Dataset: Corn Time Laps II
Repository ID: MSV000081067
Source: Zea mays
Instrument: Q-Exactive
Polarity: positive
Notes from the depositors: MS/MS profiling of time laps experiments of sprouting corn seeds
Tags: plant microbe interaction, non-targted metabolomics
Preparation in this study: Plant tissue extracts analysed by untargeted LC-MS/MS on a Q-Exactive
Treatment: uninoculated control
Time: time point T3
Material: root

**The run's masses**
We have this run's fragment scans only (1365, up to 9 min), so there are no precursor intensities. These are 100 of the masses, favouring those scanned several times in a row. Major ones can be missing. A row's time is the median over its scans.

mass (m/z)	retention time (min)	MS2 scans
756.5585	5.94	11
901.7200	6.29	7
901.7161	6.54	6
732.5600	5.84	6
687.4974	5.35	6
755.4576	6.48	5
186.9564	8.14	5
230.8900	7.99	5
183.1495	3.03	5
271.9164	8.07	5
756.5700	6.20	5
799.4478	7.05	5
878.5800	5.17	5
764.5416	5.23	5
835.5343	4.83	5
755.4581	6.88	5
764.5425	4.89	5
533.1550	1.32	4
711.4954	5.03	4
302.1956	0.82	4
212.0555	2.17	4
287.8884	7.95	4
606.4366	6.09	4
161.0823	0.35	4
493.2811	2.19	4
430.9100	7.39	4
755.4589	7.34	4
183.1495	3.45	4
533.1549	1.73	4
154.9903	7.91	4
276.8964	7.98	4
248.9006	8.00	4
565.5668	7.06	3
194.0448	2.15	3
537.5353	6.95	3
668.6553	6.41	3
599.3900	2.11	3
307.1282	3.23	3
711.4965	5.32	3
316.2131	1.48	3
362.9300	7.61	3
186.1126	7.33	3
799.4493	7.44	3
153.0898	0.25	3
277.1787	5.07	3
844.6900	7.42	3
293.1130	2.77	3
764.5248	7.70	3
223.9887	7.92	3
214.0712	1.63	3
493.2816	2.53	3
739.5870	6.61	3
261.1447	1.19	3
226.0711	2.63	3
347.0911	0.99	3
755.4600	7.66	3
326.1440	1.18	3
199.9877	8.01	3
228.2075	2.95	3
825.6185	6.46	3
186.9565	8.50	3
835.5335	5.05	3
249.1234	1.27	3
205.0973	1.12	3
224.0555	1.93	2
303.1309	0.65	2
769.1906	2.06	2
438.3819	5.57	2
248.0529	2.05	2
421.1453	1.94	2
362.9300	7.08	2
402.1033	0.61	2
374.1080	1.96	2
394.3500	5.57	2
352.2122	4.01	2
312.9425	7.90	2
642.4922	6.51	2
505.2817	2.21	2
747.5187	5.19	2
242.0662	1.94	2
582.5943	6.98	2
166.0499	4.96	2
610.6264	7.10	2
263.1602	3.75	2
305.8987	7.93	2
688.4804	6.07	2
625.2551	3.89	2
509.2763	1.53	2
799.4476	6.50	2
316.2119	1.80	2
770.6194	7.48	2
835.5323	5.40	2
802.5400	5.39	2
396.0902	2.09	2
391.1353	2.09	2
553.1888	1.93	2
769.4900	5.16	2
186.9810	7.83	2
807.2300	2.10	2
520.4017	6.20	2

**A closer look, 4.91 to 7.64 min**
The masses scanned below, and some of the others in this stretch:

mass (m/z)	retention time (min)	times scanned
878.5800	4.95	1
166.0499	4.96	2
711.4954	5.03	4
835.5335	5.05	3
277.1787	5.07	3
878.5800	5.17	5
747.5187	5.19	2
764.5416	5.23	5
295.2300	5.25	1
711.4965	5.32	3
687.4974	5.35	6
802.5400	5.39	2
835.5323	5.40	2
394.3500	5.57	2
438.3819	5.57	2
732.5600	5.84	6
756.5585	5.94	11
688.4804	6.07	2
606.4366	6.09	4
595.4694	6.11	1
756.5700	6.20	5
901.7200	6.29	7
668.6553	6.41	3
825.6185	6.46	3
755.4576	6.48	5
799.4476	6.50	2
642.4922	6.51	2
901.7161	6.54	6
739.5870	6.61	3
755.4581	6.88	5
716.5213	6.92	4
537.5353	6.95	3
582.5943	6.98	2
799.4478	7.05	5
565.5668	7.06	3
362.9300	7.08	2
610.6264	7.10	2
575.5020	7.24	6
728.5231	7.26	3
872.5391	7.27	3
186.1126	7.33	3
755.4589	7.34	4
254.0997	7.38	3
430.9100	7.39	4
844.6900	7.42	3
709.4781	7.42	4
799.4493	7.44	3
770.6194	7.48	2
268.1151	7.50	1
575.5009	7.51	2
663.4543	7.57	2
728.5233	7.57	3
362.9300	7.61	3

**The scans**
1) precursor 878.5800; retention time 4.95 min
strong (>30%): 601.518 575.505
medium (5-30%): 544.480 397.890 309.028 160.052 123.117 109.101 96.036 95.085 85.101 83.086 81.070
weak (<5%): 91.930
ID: Fragments are those of a phosphatidylinositol. Mass fits PI 36:3, C45H81O13P, as [M+NH4]+.
Peaks: 81.070: C6H9+; 83.086: C6H11+; 85.101: C6H13+; 95.085: C7H11+; 109.101: C8H13+; 123.117: C9H15+; 575.505: C37H67O4+; 601.518: C39H69O4+

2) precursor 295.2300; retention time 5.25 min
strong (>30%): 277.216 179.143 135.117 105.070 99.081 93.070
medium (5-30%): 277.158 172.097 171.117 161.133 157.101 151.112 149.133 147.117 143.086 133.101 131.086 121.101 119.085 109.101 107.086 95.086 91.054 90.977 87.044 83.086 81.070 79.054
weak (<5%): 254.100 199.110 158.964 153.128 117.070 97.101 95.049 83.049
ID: By mass alone: 95.086 C7H11+, 93.070 C7H9+, 91.054 C7H7+, 87.044 C4H7O2+, 83.086 C6H11+, 81.070 C6H9+, 79.054 C6H7+.

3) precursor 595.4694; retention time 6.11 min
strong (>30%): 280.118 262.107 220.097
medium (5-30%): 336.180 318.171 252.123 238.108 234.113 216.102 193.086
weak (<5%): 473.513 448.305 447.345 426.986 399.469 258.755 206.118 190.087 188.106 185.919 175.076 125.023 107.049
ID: Ranked ion formulas (unconfirmed): C34H63N2O6+ 0.24.

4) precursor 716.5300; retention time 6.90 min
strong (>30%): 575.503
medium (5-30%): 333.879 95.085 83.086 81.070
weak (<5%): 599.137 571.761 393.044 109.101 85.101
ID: Ranked ion formulas (unconfirmed): C39H74NO10+ 0.54. Assuming C39H74NO10+: assigned ions: 575.503 C37H67O4+, 109.101 C8H13+, 95.085 C7H11+, 85.101 C6H13+, 83.086 C6H11+, 81.070 C6H9+.

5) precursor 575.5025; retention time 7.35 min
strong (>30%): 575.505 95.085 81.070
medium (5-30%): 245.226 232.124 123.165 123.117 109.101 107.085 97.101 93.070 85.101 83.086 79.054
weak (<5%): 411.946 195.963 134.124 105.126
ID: Ranked ion formulas (unconfirmed): C37H67O4+ 0.81. Assuming C37H67O4+: fragment formulas: 245.226 C18H29+, 123.117 C9H15+, 109.101 C8H13+, 107.085 C8H11+, 97.101 C7H13+, 95.085 C7H11+, 93.070 C7H9+, 85.101 C6H13+, 83.086 C6H11+, 81.070 C6H9+, 79.054 C6H7+.

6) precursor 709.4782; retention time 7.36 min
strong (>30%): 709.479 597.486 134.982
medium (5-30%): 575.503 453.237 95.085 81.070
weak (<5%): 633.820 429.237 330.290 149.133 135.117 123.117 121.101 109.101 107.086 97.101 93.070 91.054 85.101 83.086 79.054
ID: Ion C38H71NaO8P+, likely [M+Na]+ of C38H71O8P; structure open. (p = 0.99). Class: Glycerophospholipids.
Peaks: 81.070: C6H9+; 95.085: C7H11+; 109.101: C8H13+; 123.117: C9H15+; 134.982: CH5NaO4P+; 453.237: C22H39NaO6P+; 709.479: C38H71NaO8P+ precursor

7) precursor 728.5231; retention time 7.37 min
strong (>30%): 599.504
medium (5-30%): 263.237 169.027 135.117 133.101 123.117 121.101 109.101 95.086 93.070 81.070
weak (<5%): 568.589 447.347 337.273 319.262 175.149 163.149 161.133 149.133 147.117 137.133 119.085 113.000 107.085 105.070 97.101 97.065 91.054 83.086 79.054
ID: [M+NH4]+ of C40H71O8P; probably CCCCCC=CCC=CCCCCCCCC(=O)OCC(COP(=O)(O)OC)OC(=O)CCCCCCCC=CCC=CCCCCC or a near isomer. (p = 0.74).
Peaks: 79.054: C6H7+; 81.070: C6H9+; 93.070: C7H9+; 95.086: C7H11+; 97.101: C7H13+; 107.085: C8H11+; 109.101: C8H13+; 121.101: C9H13+; 123.117: C9H15+; 133.101: C10H13+; 135.117: C10H15+; 147.117: C11H15+; 169.027: C4H10O5P+; 263.237: C18H31O+; 599.504: C39H67O4+

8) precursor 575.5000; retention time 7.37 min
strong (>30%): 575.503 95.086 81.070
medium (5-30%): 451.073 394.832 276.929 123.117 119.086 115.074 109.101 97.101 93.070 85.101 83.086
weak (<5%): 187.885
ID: Best ion formula, uncertain: C37H67O4+. This spectrum alone may not be enough to confirm it. (p = 0.68).
Peaks: 81.070: C6H9+; 83.086: C6H11+; 85.101: C6H13+; 93.070: C7H9+; 95.086: C7H11+; 97.101: C7H13+; 109.101: C8H13+; 119.086: C9H11+; 123.117: C9H15+; 575.503: C37H67O4+ precursor

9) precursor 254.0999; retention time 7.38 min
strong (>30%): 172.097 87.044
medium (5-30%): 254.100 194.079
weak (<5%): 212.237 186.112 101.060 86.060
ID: [M+Na]+ of C10H17NO5; best candidate, uncertain: 2-[acetyl(2-acetyloxyethyl)amino]ethyl acetate, CC(=O)OCCN(CCOC(C)=O)C(C)=O. (p = 0.65). Class: Carboxylic acids and derivatives.
Possible structures for C10H17NO5 [M+Na]+ (probability): 0.65 2-[acetyl(2-acetyloxyethyl)amino]ethyl acetate, CC(=O)OCCN(CCOC(C)=O)C(C)=O; 0.35 none of these
Peaks: 87.044: C4H7O2+; 172.097: C8H14NO3+ loss of C2H3NaO2; 194.079: C8H13NNaO3+ loss of C2H4O2; 254.100: C10H17NNaO5+ precursor

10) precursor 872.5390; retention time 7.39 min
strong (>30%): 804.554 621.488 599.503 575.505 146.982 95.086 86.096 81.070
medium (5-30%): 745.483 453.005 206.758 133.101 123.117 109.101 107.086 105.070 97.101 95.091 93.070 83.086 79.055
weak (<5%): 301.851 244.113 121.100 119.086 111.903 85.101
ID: By mass alone: 133.101 C10H13+, 123.117 C9H15+, 109.101 C8H13+, 107.086 C8H11+, 105.070 C8H9+, 97.101 C7H13+, 95.086 C7H11+, 93.070 C7H9+, 86.096 C5H12N+, 83.086 C6H11+, 81.070 C6H9+, 79.055 C6H7+.

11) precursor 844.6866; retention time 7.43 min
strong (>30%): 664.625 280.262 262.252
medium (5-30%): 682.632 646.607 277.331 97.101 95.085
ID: Ion C48H94NO10+, likely [M+H]+ of C48H93NO10; structure open. (p = 0.92). Class: Sphingolipids. A better scan would help confirm this.
Peaks: 95.085: C7H11+; 97.101: C7H13+; 262.252: C18H32N+; 646.607: C46H78O+•; 664.625: C42H82NO4+; 682.632: C42H84NO5+

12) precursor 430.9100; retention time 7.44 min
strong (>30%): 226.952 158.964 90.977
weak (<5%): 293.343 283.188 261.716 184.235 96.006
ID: Likely salt cluster ion. (p = 0.80)

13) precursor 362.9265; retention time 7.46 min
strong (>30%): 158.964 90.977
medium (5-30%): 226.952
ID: Likely salt cluster ion. (p = 0.94)

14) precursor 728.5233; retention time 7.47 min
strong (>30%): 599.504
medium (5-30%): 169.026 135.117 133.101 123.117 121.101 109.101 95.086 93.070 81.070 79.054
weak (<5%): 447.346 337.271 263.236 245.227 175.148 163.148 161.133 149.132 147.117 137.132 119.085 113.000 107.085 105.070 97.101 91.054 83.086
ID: [M+NH4]+ of C40H71O8P; probably CCCCCC=CCC=CCCCCCCCC(=O)OCC(COP(=O)(O)OC)OC(=O)CCCCCCCC=CCC=CCCCCC or a near isomer. (p = 0.74).
Peaks: 79.054: C6H7+; 81.070: C6H9+; 93.070: C7H9+; 95.086: C7H11+; 107.085: C8H11+; 109.101: C8H13+; 119.085: C9H11+; 121.101: C9H13+; 123.117: C9H15+; 133.101: C10H13+; 135.117: C10H15+; 147.117: C11H15+; 169.026: C4H10O5P+; 263.236: C18H31O+; 599.504: C39H67O4+

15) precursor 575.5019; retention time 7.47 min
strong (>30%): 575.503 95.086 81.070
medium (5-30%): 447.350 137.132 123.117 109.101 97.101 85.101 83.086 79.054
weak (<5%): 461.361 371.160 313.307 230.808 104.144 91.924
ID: Ranked ion formulas (unconfirmed): C37H67O4+ 0.77; C35H68NaO4+ 0.10. Top candidate: [M+H]+ of C37H66O4. Assuming C37H67O4+: assigned ions: 461.361 C29H49O4+, 137.132 C10H17+, 123.117 C9H15+, 109.101 C8H13+, 97.101 C7H13+, 95.086 C7H11+, 85.101 C6H13+, 83.086 C6H11+, 81.070 C6H9+, 79.054 C6H7+.

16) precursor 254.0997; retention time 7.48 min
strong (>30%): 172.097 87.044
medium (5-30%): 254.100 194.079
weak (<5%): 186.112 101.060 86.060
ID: [M+Na]+ of C10H17NO5; best candidate, uncertain: 2-[acetyl(2-acetyloxyethyl)amino]ethyl acetate, CC(=O)OCCN(CCOC(C)=O)C(C)=O. (p = 0.65). Class: Carboxylic acids and derivatives.
Possible structures for C10H17NO5 [M+Na]+ (probability): 0.65 2-[acetyl(2-acetyloxyethyl)amino]ethyl acetate, CC(=O)OCCN(CCOC(C)=O)C(C)=O; 0.35 none of these
Peaks: 87.044: C4H7O2+; 172.097: C8H14NO3+ loss of C2H3NaO2; 194.079: C8H13NNaO3+ loss of C2H4O2; 254.100: C10H17NNaO5+ precursor

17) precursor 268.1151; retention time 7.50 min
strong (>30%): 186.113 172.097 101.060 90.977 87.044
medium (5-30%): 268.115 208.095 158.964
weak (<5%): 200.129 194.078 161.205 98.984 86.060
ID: Ion C11H19NNaO5+, likely [M+Na]+ of C11H19NO5; structure open. (p = 0.81). Class: Carboxylic acids and derivatives. This ion alone may not settle the call.
Peaks: 87.044: C4H7O2+; 101.060: C5H9O2+; 172.097: C8H14NO3+ loss of C3H5NaO2; 186.113: C9H16NO3+ loss of C2H3NaO2; 208.095: C9H15NNaO3+ loss of C2H4O2; 268.115: C11H19NNaO5+ precursor

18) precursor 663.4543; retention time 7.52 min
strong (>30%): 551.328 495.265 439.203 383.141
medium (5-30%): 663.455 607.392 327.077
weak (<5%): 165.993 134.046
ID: [M+H]+ of C42H63O4P; probably Tris(2,4-di-tert-butylphenyl)phosphate, CC(C)(C)c1ccc(OP(=O)(Oc2ccc(C(C)(C)C)cc2C(C)(C)C)Oc2ccc(C(C)(C)C)cc2C(C)(C)C)c(C(C)(C)C)c1 or a near isomer. (p = 0.73).
Possible structures for C42H63O4P [M+H]+ (probability): 0.39 Tris(2,4-di-tert-butylphenyl)phosphate, CC(C)(C)c1ccc(OP(=O)(Oc2ccc(C(C)(C)C)cc2C(C)(C)C)Oc2ccc(C(C)(C)C)cc2C(C)(C)C)c(C(C)(C)C)c1; 0.04 tris(3,5-ditert-butylphenyl) phosphate, CC(C)(C)c1cc(OP(=O)(Oc2cc(C(C)(C)C)cc(C(C)(C)C)c2)Oc2cc(C(C)(C)C)cc(C(C)(C)C)c2)cc(C(C)(C)C)c1; 0.57 none of these
Peaks: 327.077: C18H16O4P+; 383.141: C22H24O4P+; 439.203: C26H32O4P+; 495.265: C30H40O4P+; 551.328: C34H48O4P+; 607.392: C38H56O4P+ loss of C4H8; 663.455: C42H64O4P+ precursor

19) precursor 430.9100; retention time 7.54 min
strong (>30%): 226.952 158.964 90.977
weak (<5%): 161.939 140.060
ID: Likely salt cluster ion. (p = 0.80)

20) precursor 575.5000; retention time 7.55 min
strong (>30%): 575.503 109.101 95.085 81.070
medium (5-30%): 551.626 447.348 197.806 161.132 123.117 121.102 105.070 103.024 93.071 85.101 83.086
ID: Best ion formula, uncertain: C37H67O4+.
Peaks: 81.070: C6H9+; 83.086: C6H11+; 85.101: C6H13+; 93.071: C7H9+; 95.085: C7H11+; 105.070: C8H9+; 109.101: C8H13+; 121.102: C9H13+; 123.117: C9H15+; 161.132: C12H17+; 447.348: C28H47O4+; 575.503: C37H67O4+ precursor

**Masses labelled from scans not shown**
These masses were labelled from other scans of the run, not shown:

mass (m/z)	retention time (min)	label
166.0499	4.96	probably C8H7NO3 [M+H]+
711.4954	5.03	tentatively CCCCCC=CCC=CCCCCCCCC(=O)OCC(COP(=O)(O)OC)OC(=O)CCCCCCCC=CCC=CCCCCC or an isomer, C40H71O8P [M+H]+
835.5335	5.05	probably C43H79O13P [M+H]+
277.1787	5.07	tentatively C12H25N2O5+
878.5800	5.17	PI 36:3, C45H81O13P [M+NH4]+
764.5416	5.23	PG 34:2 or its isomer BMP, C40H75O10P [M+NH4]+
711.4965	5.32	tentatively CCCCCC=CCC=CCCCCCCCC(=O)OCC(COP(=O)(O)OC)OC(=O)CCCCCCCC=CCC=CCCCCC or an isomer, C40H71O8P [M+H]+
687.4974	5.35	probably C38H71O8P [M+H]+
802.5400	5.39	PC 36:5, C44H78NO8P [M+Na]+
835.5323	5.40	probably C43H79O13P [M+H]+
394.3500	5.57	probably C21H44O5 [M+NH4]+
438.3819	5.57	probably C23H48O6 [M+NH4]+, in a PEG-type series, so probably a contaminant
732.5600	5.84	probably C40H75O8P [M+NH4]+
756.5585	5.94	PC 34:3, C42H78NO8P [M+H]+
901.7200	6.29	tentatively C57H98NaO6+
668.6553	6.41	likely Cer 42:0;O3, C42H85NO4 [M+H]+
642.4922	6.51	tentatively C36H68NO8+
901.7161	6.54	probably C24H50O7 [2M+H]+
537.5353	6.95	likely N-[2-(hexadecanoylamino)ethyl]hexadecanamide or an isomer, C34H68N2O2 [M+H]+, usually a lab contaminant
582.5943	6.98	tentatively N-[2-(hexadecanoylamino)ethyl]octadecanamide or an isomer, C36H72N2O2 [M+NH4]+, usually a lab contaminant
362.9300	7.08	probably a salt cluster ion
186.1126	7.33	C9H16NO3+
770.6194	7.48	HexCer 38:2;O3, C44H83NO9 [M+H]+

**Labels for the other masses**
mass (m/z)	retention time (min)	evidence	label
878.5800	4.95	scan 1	PI 36:3, C45H81O13P [M+NH4]+
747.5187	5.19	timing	probably [M+H]+ of the molecule that gives 764.5416 (PG 34:2 or its isomer BMP)
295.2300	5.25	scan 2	no label
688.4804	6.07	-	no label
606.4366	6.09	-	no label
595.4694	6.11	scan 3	no label
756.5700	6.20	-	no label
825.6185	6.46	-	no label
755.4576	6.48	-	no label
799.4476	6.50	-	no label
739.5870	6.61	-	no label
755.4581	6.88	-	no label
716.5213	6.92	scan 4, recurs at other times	no label (perhaps background, or a peak's tail)
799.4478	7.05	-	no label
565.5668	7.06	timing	probably [M+H]+ of the molecule that gives 582.5943 (tentatively N-[2-(hexadecanoylamino)ethyl]octadecanamide or an isomer), usually a lab contaminant
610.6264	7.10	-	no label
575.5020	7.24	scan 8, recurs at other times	tentatively C37H67O4+ (perhaps background, or a peak's tail)
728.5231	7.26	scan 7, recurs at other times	likely CCCCCC=CCC=CCCCCCCCC(=O)OCC(COP(=O)(O)OC)OC(=O)CCCCCCCC=CCC=CCCCCC or an isomer, C40H71O8P [M+NH4]+ (perhaps background, or a peak's tail)
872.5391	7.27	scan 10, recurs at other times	no label (perhaps background, or a peak's tail)
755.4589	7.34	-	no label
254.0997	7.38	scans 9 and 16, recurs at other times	tentatively 2-[acetyl(2-acetyloxyethyl)amino]ethyl acetate, C10H17NO5 [M+Na]+, usually a lab contaminant (perhaps background, or a peak's tail)
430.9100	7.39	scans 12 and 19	probably a salt cluster ion
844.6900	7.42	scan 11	probably C48H93NO10 [M+H]+
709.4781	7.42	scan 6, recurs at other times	probably C38H71O8P [M+Na]+ (perhaps background, or a peak's tail)
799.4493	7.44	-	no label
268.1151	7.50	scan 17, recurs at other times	probably C11H19NO5 [M+Na]+ (perhaps background, or a peak's tail)
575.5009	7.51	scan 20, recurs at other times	tentatively C37H67O4+ (perhaps background, or a peak's tail)
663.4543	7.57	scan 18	likely Tris(2,4-di-tert-butylphenyl)phosphate or an isomer, C42H63O4P [M+H]+, usually a lab contaminant
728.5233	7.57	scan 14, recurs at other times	likely CCCCCC=CCC=CCCCCCCCC(=O)OCC(COP(=O)(O)OC)OC(=O)CCCCCCCC=CCC=CCCCCC or an isomer, C40H71O8P [M+NH4]+ (perhaps background, or a peak's tail)
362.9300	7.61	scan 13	probably a salt cluster ion

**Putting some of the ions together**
- At 5.23 min, 2 masses probably come from one molecule, PG 34:2 or its isomer BMP (C40H75O10P): 764.5416 [M+NH4]+ and 747.5187 [M+H]+.
- At 6.98 min, 2 masses probably come from one molecule, tentatively N-[2-(hexadecanoylamino)ethyl]octadecanamide or an isomer (C36H72N2O2), usually a lab contaminant: 582.5943 [M+NH4]+ and 565.5668 [M+H]+.